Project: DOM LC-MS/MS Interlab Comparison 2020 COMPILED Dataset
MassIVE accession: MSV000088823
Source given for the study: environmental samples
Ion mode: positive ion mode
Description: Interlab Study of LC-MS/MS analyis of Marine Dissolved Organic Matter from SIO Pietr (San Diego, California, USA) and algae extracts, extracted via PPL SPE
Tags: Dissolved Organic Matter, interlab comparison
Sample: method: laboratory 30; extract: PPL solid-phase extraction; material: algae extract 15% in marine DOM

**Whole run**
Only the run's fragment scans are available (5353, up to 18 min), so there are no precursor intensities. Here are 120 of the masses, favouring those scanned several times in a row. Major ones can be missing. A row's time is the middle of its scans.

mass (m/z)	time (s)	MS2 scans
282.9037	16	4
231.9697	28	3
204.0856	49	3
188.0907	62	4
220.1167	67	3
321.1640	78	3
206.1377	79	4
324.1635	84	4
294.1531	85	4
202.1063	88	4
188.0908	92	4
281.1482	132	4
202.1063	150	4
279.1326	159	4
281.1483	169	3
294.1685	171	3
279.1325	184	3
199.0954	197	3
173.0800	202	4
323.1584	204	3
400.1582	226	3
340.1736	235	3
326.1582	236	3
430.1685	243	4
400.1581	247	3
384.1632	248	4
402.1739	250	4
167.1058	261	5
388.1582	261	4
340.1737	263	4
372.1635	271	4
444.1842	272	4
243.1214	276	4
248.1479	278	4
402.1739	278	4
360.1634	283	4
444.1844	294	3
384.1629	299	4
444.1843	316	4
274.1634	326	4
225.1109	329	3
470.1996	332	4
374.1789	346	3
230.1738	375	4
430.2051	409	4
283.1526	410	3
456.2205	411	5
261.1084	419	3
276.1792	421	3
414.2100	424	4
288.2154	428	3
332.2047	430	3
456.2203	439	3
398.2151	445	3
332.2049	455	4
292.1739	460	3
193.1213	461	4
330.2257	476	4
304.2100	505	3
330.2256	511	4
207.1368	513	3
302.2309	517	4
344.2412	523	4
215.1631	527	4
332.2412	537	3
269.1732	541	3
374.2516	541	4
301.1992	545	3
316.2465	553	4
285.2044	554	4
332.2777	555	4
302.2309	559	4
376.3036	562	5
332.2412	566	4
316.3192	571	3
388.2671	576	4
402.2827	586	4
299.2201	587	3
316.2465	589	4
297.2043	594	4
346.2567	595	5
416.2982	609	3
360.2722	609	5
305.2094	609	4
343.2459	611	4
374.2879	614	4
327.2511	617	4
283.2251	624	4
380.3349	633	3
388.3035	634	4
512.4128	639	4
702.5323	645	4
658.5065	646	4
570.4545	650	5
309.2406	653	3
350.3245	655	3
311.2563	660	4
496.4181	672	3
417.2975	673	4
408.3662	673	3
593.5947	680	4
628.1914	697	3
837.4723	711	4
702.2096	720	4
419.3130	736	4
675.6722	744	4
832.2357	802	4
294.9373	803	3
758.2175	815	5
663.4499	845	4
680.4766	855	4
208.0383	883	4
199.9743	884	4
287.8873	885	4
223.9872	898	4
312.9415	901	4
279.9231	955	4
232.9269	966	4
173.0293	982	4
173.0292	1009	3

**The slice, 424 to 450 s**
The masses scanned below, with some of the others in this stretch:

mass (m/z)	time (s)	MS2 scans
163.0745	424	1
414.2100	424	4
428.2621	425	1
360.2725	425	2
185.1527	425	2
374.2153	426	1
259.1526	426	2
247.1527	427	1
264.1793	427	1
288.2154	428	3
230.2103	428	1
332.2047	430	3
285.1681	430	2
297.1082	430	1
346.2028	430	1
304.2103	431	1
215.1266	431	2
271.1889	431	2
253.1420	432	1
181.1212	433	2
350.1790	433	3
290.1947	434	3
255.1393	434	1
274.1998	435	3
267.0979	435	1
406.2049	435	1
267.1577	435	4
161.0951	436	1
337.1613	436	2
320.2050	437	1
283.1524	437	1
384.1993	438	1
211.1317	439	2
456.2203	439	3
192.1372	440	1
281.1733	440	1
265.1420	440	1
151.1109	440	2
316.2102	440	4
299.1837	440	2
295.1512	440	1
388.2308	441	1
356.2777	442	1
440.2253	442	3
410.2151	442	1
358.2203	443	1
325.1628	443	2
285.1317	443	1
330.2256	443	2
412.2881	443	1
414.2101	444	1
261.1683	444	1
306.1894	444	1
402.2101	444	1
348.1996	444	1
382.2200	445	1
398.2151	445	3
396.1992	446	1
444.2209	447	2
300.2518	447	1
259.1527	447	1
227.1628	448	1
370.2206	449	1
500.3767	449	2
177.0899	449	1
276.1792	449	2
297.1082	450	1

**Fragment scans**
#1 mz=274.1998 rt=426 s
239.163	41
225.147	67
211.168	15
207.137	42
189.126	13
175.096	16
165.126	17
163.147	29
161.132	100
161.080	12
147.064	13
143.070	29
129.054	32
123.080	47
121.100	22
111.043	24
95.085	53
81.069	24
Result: Ion formula C14H28NO4+; adduct and structure open.
Annotated peaks:
m/z 81.069 C6H9+
m/z 95.085 C7H11+
m/z 111.043 C6H7O2+
m/z 121.100 C9H13+
m/z 123.080 C8H11O+
m/z 129.054 C6H9O3+
m/z 143.070 C7H11O3+
m/z 147.064 C6H11O4+
m/z 161.080 C7H13O4+
m/z 161.132 C12H17+
m/z 163.147 C12H19+
m/z 165.126 C11H17O+
m/z 175.096 C8H15O4+ (loss of C6H13N)
m/z 189.126 C13H17O+
m/z 207.137 C13H19O2+
m/z 211.168 C13H23O2+ (loss of CH5NO2)
m/z 225.147 C13H21O3+
m/z 239.163 C14H23O3+ (loss of H2O + NH3)

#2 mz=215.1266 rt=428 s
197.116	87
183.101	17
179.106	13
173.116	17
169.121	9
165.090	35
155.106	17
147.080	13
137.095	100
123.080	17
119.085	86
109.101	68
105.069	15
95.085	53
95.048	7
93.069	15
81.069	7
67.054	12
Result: Ion formula C11H19O4+; adduct and structure open.
Annotated peaks:
m/z 67.054 C5H7+
m/z 81.069 C6H9+
m/z 93.069 C7H9+
m/z 95.048 C6H7O+
m/z 95.085 C7H11+
m/z 105.069 C8H9+
m/z 109.101 C8H13+
m/z 119.085 C9H11+
m/z 123.080 C8H11O+ (loss of C3H8O3)
m/z 137.095 C9H13O+ (loss of C2H6O3)
m/z 147.080 C10H11O+
m/z 155.106 C9H15O2+ (loss of C2H4O2)
m/z 165.090 C10H13O2+
m/z 169.121 C10H17O2+ (loss of CH2O2)
m/z 173.116 C9H17O3+ (loss of C2H2O)
m/z 179.106 C11H15O2+ (loss of 2 H2O)
m/z 183.101 C10H15O3+ (loss of CH4O)
m/z 197.116 C11H17O3+ (loss of H2O)

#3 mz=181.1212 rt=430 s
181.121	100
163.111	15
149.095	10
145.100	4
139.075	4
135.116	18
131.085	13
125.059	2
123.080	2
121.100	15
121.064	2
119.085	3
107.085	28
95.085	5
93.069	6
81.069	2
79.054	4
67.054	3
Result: Ion formula C11H17O2+; adduct and structure open. Class: Benzofurans.
Annotated peaks:
m/z 67.054 C5H7+
m/z 79.054 C6H7+
m/z 81.069 C6H9+
m/z 93.069 C7H9+ (loss of C4H8O2)
m/z 95.085 C7H11+ (loss of C4H6O2)
m/z 107.085 C8H11+ (loss of C3H6O2)
m/z 119.085 C9H11+ (loss of C2H6O2)
m/z 121.064 C8H9O+ (loss of C3H8O)
m/z 121.100 C9H13+ (loss of C2H4O2)
m/z 123.080 C8H11O+ (loss of C3H6O)
m/z 125.059 C7H9O2+ (loss of C4H8)
m/z 131.085 C10H11+
m/z 135.116 C10H15+ (loss of CH2O2)
m/z 139.075 C8H11O2+ (loss of C3H6)
m/z 145.100 C11H13+ (loss of 2 H2O)
m/z 149.095 C10H13O+ (loss of CH4O)
m/z 163.111 C11H15O+ (loss of H2O)
m/z 181.121 precursor

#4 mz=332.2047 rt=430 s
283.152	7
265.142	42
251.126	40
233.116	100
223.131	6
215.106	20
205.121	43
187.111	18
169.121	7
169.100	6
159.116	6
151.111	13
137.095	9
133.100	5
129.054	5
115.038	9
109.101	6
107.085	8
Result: Likely formula C16H26O6 ([M+NH4]+, ion C16H30NO6+).
Annotated peaks:
m/z 107.085 C8H11+
m/z 109.101 C8H13+
m/z 115.038 C5H7O3+
m/z 129.054 C6H9O3+
m/z 133.100 C10H13+
m/z 137.095 C9H13O+
m/z 151.111 C10H15O+
m/z 159.116 C12H15+
m/z 169.100 C13H13+
m/z 169.121 C10H17O2+
m/z 187.111 C13H15O+
m/z 205.121 C13H17O2+
m/z 215.106 C14H15O2+
m/z 223.131 C13H19O3+
m/z 233.116 C14H17O3+
m/z 251.126 C14H19O4+
m/z 265.142 C15H21O4+
m/z 283.152 C15H23O5+

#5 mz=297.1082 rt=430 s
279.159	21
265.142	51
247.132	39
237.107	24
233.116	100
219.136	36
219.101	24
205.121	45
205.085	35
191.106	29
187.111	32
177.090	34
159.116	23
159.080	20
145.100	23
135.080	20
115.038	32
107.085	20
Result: Likely formula C13H22O5 ([M+K]+, ion C13H22KO5+). Another ion of the same compound would help confirm this.
Annotated peaks:
m/z 107.085 C8H11+
m/z 115.038 C5H7O3+
m/z 135.080 C9H11O+
m/z 145.100 C11H13+
m/z 159.080 C11H11O+
m/z 159.116 C12H15+
m/z 177.090 C11H13O2+
m/z 187.111 C13H15O+
m/z 191.106 C12H15O2+
m/z 205.121 C13H17O2+

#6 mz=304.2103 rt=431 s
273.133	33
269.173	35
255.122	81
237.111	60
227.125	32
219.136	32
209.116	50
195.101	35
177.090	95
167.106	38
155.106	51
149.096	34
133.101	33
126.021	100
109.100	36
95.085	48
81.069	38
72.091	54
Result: Best ion formula, uncertain: C15H30NO5+. Another ion of the same compound would help confirm this.
Annotated peaks:
m/z 81.069 C6H9+
m/z 95.085 C7H11+
m/z 109.100 C8H13+
m/z 133.101 C10H13+
m/z 149.096 C10H13O+
m/z 155.106 C9H15O2+
m/z 167.106 C10H15O2+
m/z 209.116 C12H17O3+
m/z 219.136 C14H19O2+
m/z 269.173 C15H25O4+ (loss of H2O + NH3)

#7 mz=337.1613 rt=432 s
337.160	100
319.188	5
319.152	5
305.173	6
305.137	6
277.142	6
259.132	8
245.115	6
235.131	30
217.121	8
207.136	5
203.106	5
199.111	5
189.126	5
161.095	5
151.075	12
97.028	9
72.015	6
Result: Small ions: 151.075 C9H11O2+, 97.028 C5H5O2+.

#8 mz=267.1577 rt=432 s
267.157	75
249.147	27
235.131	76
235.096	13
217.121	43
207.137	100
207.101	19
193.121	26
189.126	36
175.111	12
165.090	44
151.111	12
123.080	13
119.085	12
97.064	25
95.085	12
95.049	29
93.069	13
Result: Ion formula C15H23O4+; adduct and structure open.
Annotated peaks:
m/z 93.069 C7H9+
m/z 95.049 C6H7O+
m/z 95.085 C7H11+
m/z 97.064 C6H9O+
m/z 119.085 C9H11+
m/z 123.080 C8H11O+
m/z 151.111 C10H15O+
m/z 165.090 C10H13O2+
m/z 175.111 C12H15O+ (loss of C3H8O3)
m/z 189.126 C13H17O+ (loss of C2H6O3)
m/z 193.121 C12H17O2+ (loss of C3H6O2)
m/z 207.101 C12H15O3+ (loss of C3H8O)
m/z 207.137 C13H19O2+ (loss of C2H4O2)
m/z 217.121 C14H17O2+
m/z 235.131 C14H19O3+ (loss of CH4O)
m/z 249.147 C15H21O3+ (loss of H2O)
m/z 267.157 precursor

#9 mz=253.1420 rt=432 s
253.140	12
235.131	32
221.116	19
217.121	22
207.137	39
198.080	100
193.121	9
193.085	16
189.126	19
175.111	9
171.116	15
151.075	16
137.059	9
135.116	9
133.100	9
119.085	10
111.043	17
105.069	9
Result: Likely formula C14H20O4 ([M+H]+, ion C14H21O4+).
Annotated peaks:
m/z 105.069 C8H9+
m/z 111.043 C6H7O2+
m/z 119.085 C9H11+
m/z 133.100 C10H13+
m/z 135.116 C10H15+
m/z 137.059 C8H9O2+
m/z 151.075 C9H11O2+
m/z 171.116 C13H15+
m/z 175.111 C12H15O+ (loss of C2H6O3)
m/z 189.126 C13H17O+ (loss of CH2O2 + H2O)
m/z 193.085 C11H13O3+ (loss of C3H8O)
m/z 193.121 C12H17O2+ (loss of C2H4O2)
m/z 207.137 C13H19O2+ (loss of CH2O2)
m/z 217.121 C14H17O2+ (loss of 2 H2O)
m/z 221.116 C13H17O3+ (loss of CH4O)
m/z 235.131 C14H19O3+ (loss of H2O)
m/z 253.140 precursor

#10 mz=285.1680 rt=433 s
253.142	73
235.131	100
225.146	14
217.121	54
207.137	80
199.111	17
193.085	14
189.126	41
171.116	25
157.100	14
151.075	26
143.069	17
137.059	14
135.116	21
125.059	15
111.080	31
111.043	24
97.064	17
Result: Likely formula C15H24O5 ([M+H]+, ion C15H25O5+).
Annotated peaks:
m/z 97.064 C6H9O+
m/z 111.043 C6H7O2+
m/z 111.080 C7H11O+
m/z 125.059 C7H9O2+
m/z 135.116 C10H15+
m/z 137.059 C8H9O2+
m/z 143.069 C7H11O3+
m/z 151.075 C9H11O2+
m/z 157.100 C12H13+
m/z 171.116 C13H15+
m/z 189.126 C13H17O+
m/z 199.111 C14H15O+
m/z 207.137 C13H19O2+ (loss of C2H6O3)
m/z 217.121 C14H17O2+
m/z 235.131 C14H19O3+
m/z 253.142 C14H21O4+ (loss of CH4O)

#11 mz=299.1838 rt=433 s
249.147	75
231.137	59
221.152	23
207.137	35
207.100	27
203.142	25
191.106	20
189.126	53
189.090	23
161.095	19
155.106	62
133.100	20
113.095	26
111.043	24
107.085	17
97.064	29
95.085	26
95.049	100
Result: Likely formula C16H26O5 ([M+H]+, ion C16H27O5+).
Annotated peaks:
m/z 95.049 C6H7O+
m/z 95.085 C7H11+
m/z 97.064 C6H9O+
m/z 107.085 C8H11+
m/z 111.043 C6H7O2+
m/z 113.095 C7H13O+
m/z 133.100 C10H13+
m/z 155.106 C9H15O2+
m/z 161.095 C11H13O+
m/z 189.126 C13H17O+
m/z 203.142 C14H19O+
m/z 207.137 C13H19O2+ (loss of C3H8O3)
m/z 221.152 C14H21O2+ (loss of C2H6O3)
m/z 231.137 C15H19O2+
m/z 249.147 C15H21O3+

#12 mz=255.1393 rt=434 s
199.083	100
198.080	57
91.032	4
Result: Best ion formula, uncertain: C14H21O4+. The selected precursor is its M+2 isotope peak.

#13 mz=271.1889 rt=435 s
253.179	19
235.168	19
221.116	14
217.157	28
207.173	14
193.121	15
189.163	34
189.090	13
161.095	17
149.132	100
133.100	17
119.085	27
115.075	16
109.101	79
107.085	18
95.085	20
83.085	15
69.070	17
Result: Ion formula C15H27O4+; adduct and structure open.
Annotated peaks:
m/z 69.070 C5H9+
m/z 83.085 C6H11+
m/z 95.085 C7H11+
m/z 107.085 C8H11+
m/z 109.101 C8H13+
m/z 115.075 C6H11O2+
m/z 119.085 C9H11+
m/z 133.100 C10H13+
m/z 149.132 C11H17+
m/z 189.163 C14H21+
m/z 193.121 C12H17O2+
m/z 207.173 C14H23O+ (loss of CH2O2 + H2O)
m/z 217.157 C15H21O+ (loss of 3 H2O)
m/z 235.168 C15H23O2+ (loss of 2 H2O)
m/z 253.179 C15H25O3+ (loss of H2O)

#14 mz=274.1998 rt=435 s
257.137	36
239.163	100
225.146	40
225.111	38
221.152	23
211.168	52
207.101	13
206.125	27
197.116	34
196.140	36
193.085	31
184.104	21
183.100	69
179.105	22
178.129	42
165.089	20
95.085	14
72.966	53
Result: Likely formula C14H24O4 ([M+NH4]+, ion C14H28NO4+).

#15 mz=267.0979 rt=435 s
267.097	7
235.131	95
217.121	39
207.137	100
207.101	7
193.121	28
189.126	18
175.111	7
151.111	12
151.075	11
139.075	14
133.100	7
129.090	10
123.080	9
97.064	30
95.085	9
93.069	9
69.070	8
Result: Small ions: 151.075 C9H11O2+, 139.075 C8H11O2+, 133.100 C10H13+, 129.090 C7H13O2+, 123.080 C8H11O+, 97.064 C6H9O+, 95.085 C7H11+, 93.069 C7H9+, 69.070 C5H9+.

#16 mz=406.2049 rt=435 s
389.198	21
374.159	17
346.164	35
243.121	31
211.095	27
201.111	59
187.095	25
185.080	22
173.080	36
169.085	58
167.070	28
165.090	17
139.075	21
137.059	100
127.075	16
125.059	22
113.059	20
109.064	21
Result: Likely formula C18H28O9 ([M+NH4]+, ion C18H32NO9+).
Annotated peaks:
m/z 109.064 C7H9O+
m/z 113.059 C6H9O2+
m/z 125.059 C7H9O2+
m/z 127.075 C7H11O2+
m/z 137.059 C8H9O2+
m/z 139.075 C8H11O2+
m/z 165.090 C10H13O2+
m/z 167.070 C9H11O3+
m/z 169.085 C9H13O3+
m/z 173.080 C8H13O4+
m/z 185.080 C9H13O4+
m/z 187.095 C9H15O4+
m/z 201.111 C10H17O4+
m/z 211.095 C11H15O4+
m/z 243.121 C12H19O5+

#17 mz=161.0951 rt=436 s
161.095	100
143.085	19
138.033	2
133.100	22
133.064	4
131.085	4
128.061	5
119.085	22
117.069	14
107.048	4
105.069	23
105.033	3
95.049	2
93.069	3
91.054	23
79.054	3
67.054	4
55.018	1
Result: Ion formula C11H13O+; adduct and structure open.
Annotated peaks:
m/z 55.018 C3H3O+
m/z 67.054 C5H7+ (loss of C6H6O)
m/z 79.054 C6H7+ (loss of C5H6O)
m/z 91.054 C7H7+ (loss of C4H6O)
m/z 93.069 C7H9+ (loss of C4H4O)
m/z 95.049 C6H7O+ (loss of C5H6)
m/z 105.033 C7H5O+ (loss of C4H8)
m/z 105.069 C8H9+ (loss of C3H4O)
m/z 107.048 C7H7O+ (loss of C4H6)
m/z 117.069 C9H9+ (loss of C2H4O)
m/z 119.085 C9H11+ (loss of C2H2O)
m/z 128.061 C10H8+•
m/z 131.085 C10H11+ (loss of CH2O)
m/z 133.064 C9H9O+ (loss of C2H4)
m/z 133.100 C10H13+ (loss of CO)
m/z 143.085 C11H11+ (loss of H2O)
m/z 161.095 precursor

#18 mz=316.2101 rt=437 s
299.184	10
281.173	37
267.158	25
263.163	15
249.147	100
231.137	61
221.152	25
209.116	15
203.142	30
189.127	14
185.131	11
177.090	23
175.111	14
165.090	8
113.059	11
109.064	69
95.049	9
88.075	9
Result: Likely formula C16H26O5 ([M+NH4]+, ion C16H30NO5+).
Annotated peaks:
m/z 95.049 C6H7O+
m/z 109.064 C7H9O+
m/z 113.059 C6H9O2+
m/z 165.090 C10H13O2+
m/z 185.131 C14H17+
m/z 189.127 C13H17O+
m/z 203.142 C14H19O+
m/z 221.152 C14H21O2+
m/z 231.137 C15H19O2+
m/z 249.147 C15H21O3+
m/z 263.163 C16H23O3+ (loss of 2 H2O + NH3)
m/z 267.158 C15H23O4+
m/z 281.173 C16H25O4+ (loss of H2O + NH3)
m/z 299.184 C16H27O5+ (loss of NH3)

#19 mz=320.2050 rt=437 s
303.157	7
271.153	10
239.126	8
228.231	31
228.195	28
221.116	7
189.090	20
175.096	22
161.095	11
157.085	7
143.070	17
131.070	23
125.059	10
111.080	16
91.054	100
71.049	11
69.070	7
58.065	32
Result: Ion formula C15H30NO6+; adduct and structure open.
Annotated peaks:
m/z 69.070 C5H9+
m/z 71.049 C4H7O+
m/z 91.054 C7H7+
m/z 111.080 C7H11O+
m/z 125.059 C7H9O2+
m/z 131.070 C6H11O3+
m/z 143.070 C7H11O3+
m/z 157.085 C8H13O3+
m/z 161.095 C11H13O+
m/z 175.096 C8H15O4+
m/z 189.090 C12H13O2+
m/z 221.116 C13H17O3+
m/z 228.195 C13H26NO2+ (loss of C2H4O4)
m/z 239.126 C13H19O4+
m/z 271.153 C14H23O5+

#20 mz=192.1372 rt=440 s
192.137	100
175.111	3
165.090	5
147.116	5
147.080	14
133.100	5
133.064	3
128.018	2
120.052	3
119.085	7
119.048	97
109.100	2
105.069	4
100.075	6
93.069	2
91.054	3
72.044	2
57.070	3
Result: Ion formula C12H18NO+; adduct and structure open. Class: Benzene and substituted derivatives.
Annotated peaks:
m/z 100.075 C5H10NO+ (loss of C7H8)
m/z 105.069 C8H9+ (loss of C4H9NO)
m/z 119.048 C8H7O+ (loss of C4H11N)
m/z 119.085 C9H11+ (loss of C3H7NO)
m/z 133.100 C10H13+ (loss of C2H5NO)
m/z 147.080 C10H11O+ (loss of C2H7N)
m/z 147.116 C11H15+ (loss of CH3NO)
m/z 192.137 precursor

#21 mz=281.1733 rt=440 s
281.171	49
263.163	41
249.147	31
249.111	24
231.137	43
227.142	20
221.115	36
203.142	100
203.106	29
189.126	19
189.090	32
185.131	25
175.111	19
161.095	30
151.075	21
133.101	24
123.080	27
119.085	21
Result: Ion formula C16H25O4+; adduct and structure open.
Annotated peaks:
m/z 119.085 C9H11+
m/z 123.080 C8H11O+
m/z 133.101 C10H13+
m/z 151.075 C9H11O2+
m/z 161.095 C11H13O+
m/z 175.111 C12H15O+
m/z 185.131 C14H17+
m/z 189.126 C13H17O+ (loss of C3H8O3)
m/z 203.106 C13H15O2+
m/z 203.142 C14H19O+ (loss of C2H6O3)
m/z 227.142 C16H19O+ (loss of 3 H2O)
m/z 231.137 C15H19O2+
m/z 249.147 C15H21O3+ (loss of CH4O)
m/z 263.163 C16H23O3+ (loss of H2O)
m/z 281.171 precursor

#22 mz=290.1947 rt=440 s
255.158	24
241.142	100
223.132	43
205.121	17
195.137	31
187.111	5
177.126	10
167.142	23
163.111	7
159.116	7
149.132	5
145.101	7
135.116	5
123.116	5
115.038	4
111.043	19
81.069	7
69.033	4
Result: Ion formula C14H28NO5+; adduct and structure open.
Annotated peaks:
m/z 69.033 C4H5O+
m/z 81.069 C6H9+
m/z 111.043 C6H7O2+
m/z 115.038 C5H7O3+
m/z 123.116 C9H15+
m/z 135.116 C10H15+
m/z 145.101 C11H13+
m/z 149.132 C11H17+
m/z 159.116 C12H15+
m/z 163.111 C11H15O+
m/z 167.142 C11H19O+
m/z 177.126 C12H17O+
m/z 187.111 C13H15O+
m/z 195.137 C12H19O2+
m/z 205.121 C13H17O2+
m/z 223.132 C13H19O3+
m/z 241.142 C13H21O4+
m/z 255.158 C14H23O4+ (loss of H2O + NH3)

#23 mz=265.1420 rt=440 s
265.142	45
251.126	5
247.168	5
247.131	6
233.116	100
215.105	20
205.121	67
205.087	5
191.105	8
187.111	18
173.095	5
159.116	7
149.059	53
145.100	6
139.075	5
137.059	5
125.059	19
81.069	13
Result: Ion formula C15H21O4+; adduct and structure open.
Annotated peaks:
m/z 81.069 C6H9+
m/z 125.059 C7H9O2+
m/z 137.059 C8H9O2+
m/z 139.075 C8H11O2+
m/z 145.100 C11H13+
m/z 149.059 C9H9O2+
m/z 159.116 C12H15+
m/z 173.095 C12H13O+ (loss of C3H8O3)
m/z 187.111 C13H15O+ (loss of C2H6O3)
m/z 191.105 C12H15O2+ (loss of C3H6O2)
m/z 205.121 C13H17O2+ (loss of C2H4O2)
m/z 215.105 C14H15O2+
m/z 233.116 C14H17O3+ (loss of CH4O)
m/z 247.131 C15H19O3+ (loss of H2O)
m/z 251.126 C14H19O4+ (loss of CH2)
m/z 265.142 precursor

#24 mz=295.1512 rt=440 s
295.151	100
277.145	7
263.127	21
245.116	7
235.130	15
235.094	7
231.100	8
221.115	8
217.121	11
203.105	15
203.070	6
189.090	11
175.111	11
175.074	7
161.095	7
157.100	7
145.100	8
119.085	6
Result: Ion formula C16H23O5+; adduct and structure open.
Annotated peaks:
m/z 119.085 C9H11+
m/z 145.100 C11H13+
m/z 157.100 C12H13+
m/z 161.095 C11H13O+
m/z 175.074 C11H11O2+
m/z 175.111 C12H15O+
m/z 189.090 C12H13O2+
m/z 203.105 C13H15O2+ (loss of C3H8O3)
m/z 217.121 C14H17O2+ (loss of C2H6O3)
m/z 231.100 C14H15O3+
m/z 245.116 C15H17O3+
m/z 263.127 C15H19O4+ (loss of CH4O)
m/z 295.151 precursor

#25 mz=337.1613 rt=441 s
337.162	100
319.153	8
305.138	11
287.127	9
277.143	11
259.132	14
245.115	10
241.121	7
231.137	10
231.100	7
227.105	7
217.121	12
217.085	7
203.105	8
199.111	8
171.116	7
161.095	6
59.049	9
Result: Ion formula C18H25O6+; adduct and structure open.
Annotated peaks:
m/z 59.049 C3H7O+
m/z 161.095 C11H13O+
m/z 171.116 C13H15+
m/z 199.111 C14H15O+
m/z 203.105 C13H15O2+
m/z 217.085 C13H13O3+
m/z 217.121 C14H17O2+
m/z 227.105 C15H15O2+
m/z 231.100 C14H15O3+
m/z 231.137 C15H19O2+
m/z 241.121 C16H17O2+
m/z 245.115 C15H17O3+ (loss of C3H8O3)
m/z 259.132 C16H19O3+ (loss of C2H6O3)
m/z 287.127 C17H19O4+
m/z 337.162 precursor

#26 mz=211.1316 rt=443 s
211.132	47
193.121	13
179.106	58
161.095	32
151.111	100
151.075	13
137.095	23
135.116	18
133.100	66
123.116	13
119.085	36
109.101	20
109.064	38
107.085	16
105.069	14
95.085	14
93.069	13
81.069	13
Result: Ion formula C12H19O3+; adduct and structure open.
Annotated peaks:
m/z 81.069 C6H9+
m/z 93.069 C7H9+
m/z 95.085 C7H11+
m/z 105.069 C8H9+
m/z 107.085 C8H11+
m/z 109.064 C7H9O+
m/z 109.101 C8H13+
m/z 119.085 C9H11+ (loss of C3H8O3)
m/z 123.116 C9H15+ (loss of C3H4O3)
m/z 133.100 C10H13+ (loss of C2H6O3)
m/z 135.116 C10H15+ (loss of C2H4O3)
m/z 137.095 C9H13O+ (loss of C3H6O2)
m/z 151.075 C9H11O2+ (loss of C3H8O)
m/z 151.111 C10H15O+ (loss of C2H4O2)
m/z 161.095 C11H13O+
m/z 179.106 C11H15O2+ (loss of CH4O)
m/z 193.121 C12H17O2+ (loss of H2O)
m/z 211.132 precursor

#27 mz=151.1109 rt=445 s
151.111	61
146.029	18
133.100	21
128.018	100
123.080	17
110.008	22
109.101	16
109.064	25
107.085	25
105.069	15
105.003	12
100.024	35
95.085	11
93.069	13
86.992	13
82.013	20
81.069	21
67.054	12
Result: Likely formula C10H14O ([M+H]+, ion C10H15O+).

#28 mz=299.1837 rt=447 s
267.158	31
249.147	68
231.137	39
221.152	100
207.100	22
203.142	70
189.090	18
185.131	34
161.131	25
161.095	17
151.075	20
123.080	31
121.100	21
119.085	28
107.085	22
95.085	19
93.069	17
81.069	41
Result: Likely formula C16H26O5 ([M+H]+, ion C16H27O5+).
Annotated peaks:
m/z 81.069 C6H9+
m/z 93.069 C7H9+
m/z 95.085 C7H11+
m/z 107.085 C8H11+
m/z 119.085 C9H11+
m/z 121.100 C9H13+
m/z 123.080 C8H11O+
m/z 151.075 C9H11O2+
m/z 161.095 C11H13O+
m/z 161.131 C12H17+
m/z 185.131 C14H17+
m/z 203.142 C14H19O+
m/z 221.152 C14H21O2+ (loss of C2H6O3)
m/z 231.137 C15H19O2+
m/z 249.147 C15H21O3+
m/z 267.158 C15H23O4+ (loss of CH4O)

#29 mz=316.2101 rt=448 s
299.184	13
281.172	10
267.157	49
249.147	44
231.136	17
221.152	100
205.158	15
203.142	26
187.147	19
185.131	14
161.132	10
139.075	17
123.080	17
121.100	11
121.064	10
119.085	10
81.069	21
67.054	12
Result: Ion formula C16H30NO5+; adduct and structure open.
Annotated peaks:
m/z 67.054 C5H7+
m/z 81.069 C6H9+
m/z 119.085 C9H11+
m/z 121.064 C8H9O+
m/z 121.100 C9H13+
m/z 123.080 C8H11O+
m/z 139.075 C8H11O2+
m/z 161.132 C12H17+
m/z 185.131 C14H17+
m/z 187.147 C14H19+
m/z 203.142 C14H19O+
m/z 205.158 C14H21O+
m/z 221.152 C14H21O2+
m/z 231.136 C15H19O2+
m/z 249.147 C15H21O3+
m/z 267.157 C15H23O4+
m/z 281.172 C16H25O4+ (loss of H2O + NH3)
m/z 299.184 C16H27O5+ (loss of NH3)

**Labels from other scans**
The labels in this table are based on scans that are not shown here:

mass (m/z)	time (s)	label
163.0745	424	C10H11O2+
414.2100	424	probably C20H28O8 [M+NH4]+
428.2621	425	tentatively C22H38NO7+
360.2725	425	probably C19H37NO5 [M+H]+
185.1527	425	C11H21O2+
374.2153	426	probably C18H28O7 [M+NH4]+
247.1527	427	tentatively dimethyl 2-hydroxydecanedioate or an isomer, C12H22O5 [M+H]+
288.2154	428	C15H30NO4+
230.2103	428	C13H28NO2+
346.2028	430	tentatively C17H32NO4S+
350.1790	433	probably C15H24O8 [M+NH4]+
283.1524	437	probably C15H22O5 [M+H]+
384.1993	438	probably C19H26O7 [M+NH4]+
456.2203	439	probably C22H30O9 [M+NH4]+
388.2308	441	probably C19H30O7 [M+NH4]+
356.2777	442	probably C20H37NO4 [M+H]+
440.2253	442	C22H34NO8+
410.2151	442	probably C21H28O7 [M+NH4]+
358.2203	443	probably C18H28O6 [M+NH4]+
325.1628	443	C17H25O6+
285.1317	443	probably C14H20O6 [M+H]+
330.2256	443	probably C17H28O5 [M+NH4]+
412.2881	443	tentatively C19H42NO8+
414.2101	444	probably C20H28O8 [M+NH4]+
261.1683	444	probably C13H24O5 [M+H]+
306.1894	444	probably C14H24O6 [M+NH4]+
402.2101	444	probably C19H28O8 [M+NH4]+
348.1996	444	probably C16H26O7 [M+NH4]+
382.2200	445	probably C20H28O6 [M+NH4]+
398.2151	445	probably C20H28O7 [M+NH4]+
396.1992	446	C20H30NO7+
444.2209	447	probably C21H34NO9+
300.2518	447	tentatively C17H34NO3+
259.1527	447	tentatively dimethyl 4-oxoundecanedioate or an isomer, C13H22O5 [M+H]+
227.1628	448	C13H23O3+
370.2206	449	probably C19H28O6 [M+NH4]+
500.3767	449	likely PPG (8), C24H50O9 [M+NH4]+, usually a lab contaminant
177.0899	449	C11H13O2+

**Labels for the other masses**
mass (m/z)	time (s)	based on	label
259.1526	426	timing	probably [M+H]+ of the molecule that gives 297.1082 (C13H22O5)
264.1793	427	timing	probably [M+NH4]+ of the molecule that gives 247.1527 (tentatively dimethyl 2-hydroxydecanedioate or an isomer)
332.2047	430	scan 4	probably C16H26O6 [M+NH4]+
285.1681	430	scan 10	probably C15H24O5 [M+H]+
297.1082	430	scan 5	probably C13H22O5 [M+K]+
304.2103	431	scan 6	tentatively C15H30NO5+
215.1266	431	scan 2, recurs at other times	C11H19O4+ (perhaps background, or a peak's tail)
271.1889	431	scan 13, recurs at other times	C15H27O4+ (perhaps background, or a peak's tail)
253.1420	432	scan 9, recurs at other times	probably C14H20O4 [M+H]+ (perhaps background, or a peak's tail)
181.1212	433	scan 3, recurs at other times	C11H17O2+ (perhaps background, or a peak's tail)
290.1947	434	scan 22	C14H28NO5+
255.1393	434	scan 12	perhaps an isotope peak of C14H21O4+
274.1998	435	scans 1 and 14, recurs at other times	probably C14H24O4 [M+NH4]+ (perhaps background, or a peak's tail)
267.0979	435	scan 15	unlabelled
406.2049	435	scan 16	probably C18H28O9 [M+NH4]+
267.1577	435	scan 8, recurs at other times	C15H23O4+ (perhaps background, or a peak's tail)
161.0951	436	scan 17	C11H13O+
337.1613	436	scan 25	C18H25O6+
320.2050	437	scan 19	C15H30NO6+
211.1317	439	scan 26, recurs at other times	C12H19O3+ (perhaps background, or a peak's tail)
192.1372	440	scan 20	C12H18NO+
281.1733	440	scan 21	C16H25O4+
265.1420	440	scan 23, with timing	probably [M+H-H2O]+ of the molecule that gives 283.1524 (C15H22O5)
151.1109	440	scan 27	probably C10H14O [M+H]+
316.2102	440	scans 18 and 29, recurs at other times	probably C16H26O5 [M+NH4]+ (perhaps background, or a peak's tail)
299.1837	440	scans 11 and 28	probably C16H26O5 [M+H]+
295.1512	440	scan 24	C16H23O5+
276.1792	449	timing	probably [M+NH4]+ of the molecule that gives 259.1527 (tentatively dimethyl 4-oxoundecanedioate or an isomer)
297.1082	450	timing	probably [M+K]+ of the molecule that gives 259.1527 (tentatively dimethyl 4-oxoundecanedioate or an isomer)

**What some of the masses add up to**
- At 427 s, 2 masses probably come from one molecule, tentatively dimethyl 2-hydroxydecanedioate or an isomer (C12H22O5): 247.1527 [M+H]+ and 264.1793 [M+NH4]+.
- At 430 s, 2 masses probably come from one molecule, C13H22O5: 297.1082 [M+K]+ and 259.1526 [M+H]+.
- At 437 s, 2 masses probably come from one molecule, C15H22O5: 283.1524 [M+H]+ and 265.1420 [M+H-H2O]+.
- At 447 s, 3 masses probably come from one molecule, tentatively dimethyl 4-oxoundecanedioate or an isomer (C13H22O5): 259.1527 [M+H]+, 276.1792 [M+NH4]+ and 297.1082 [M+K]+.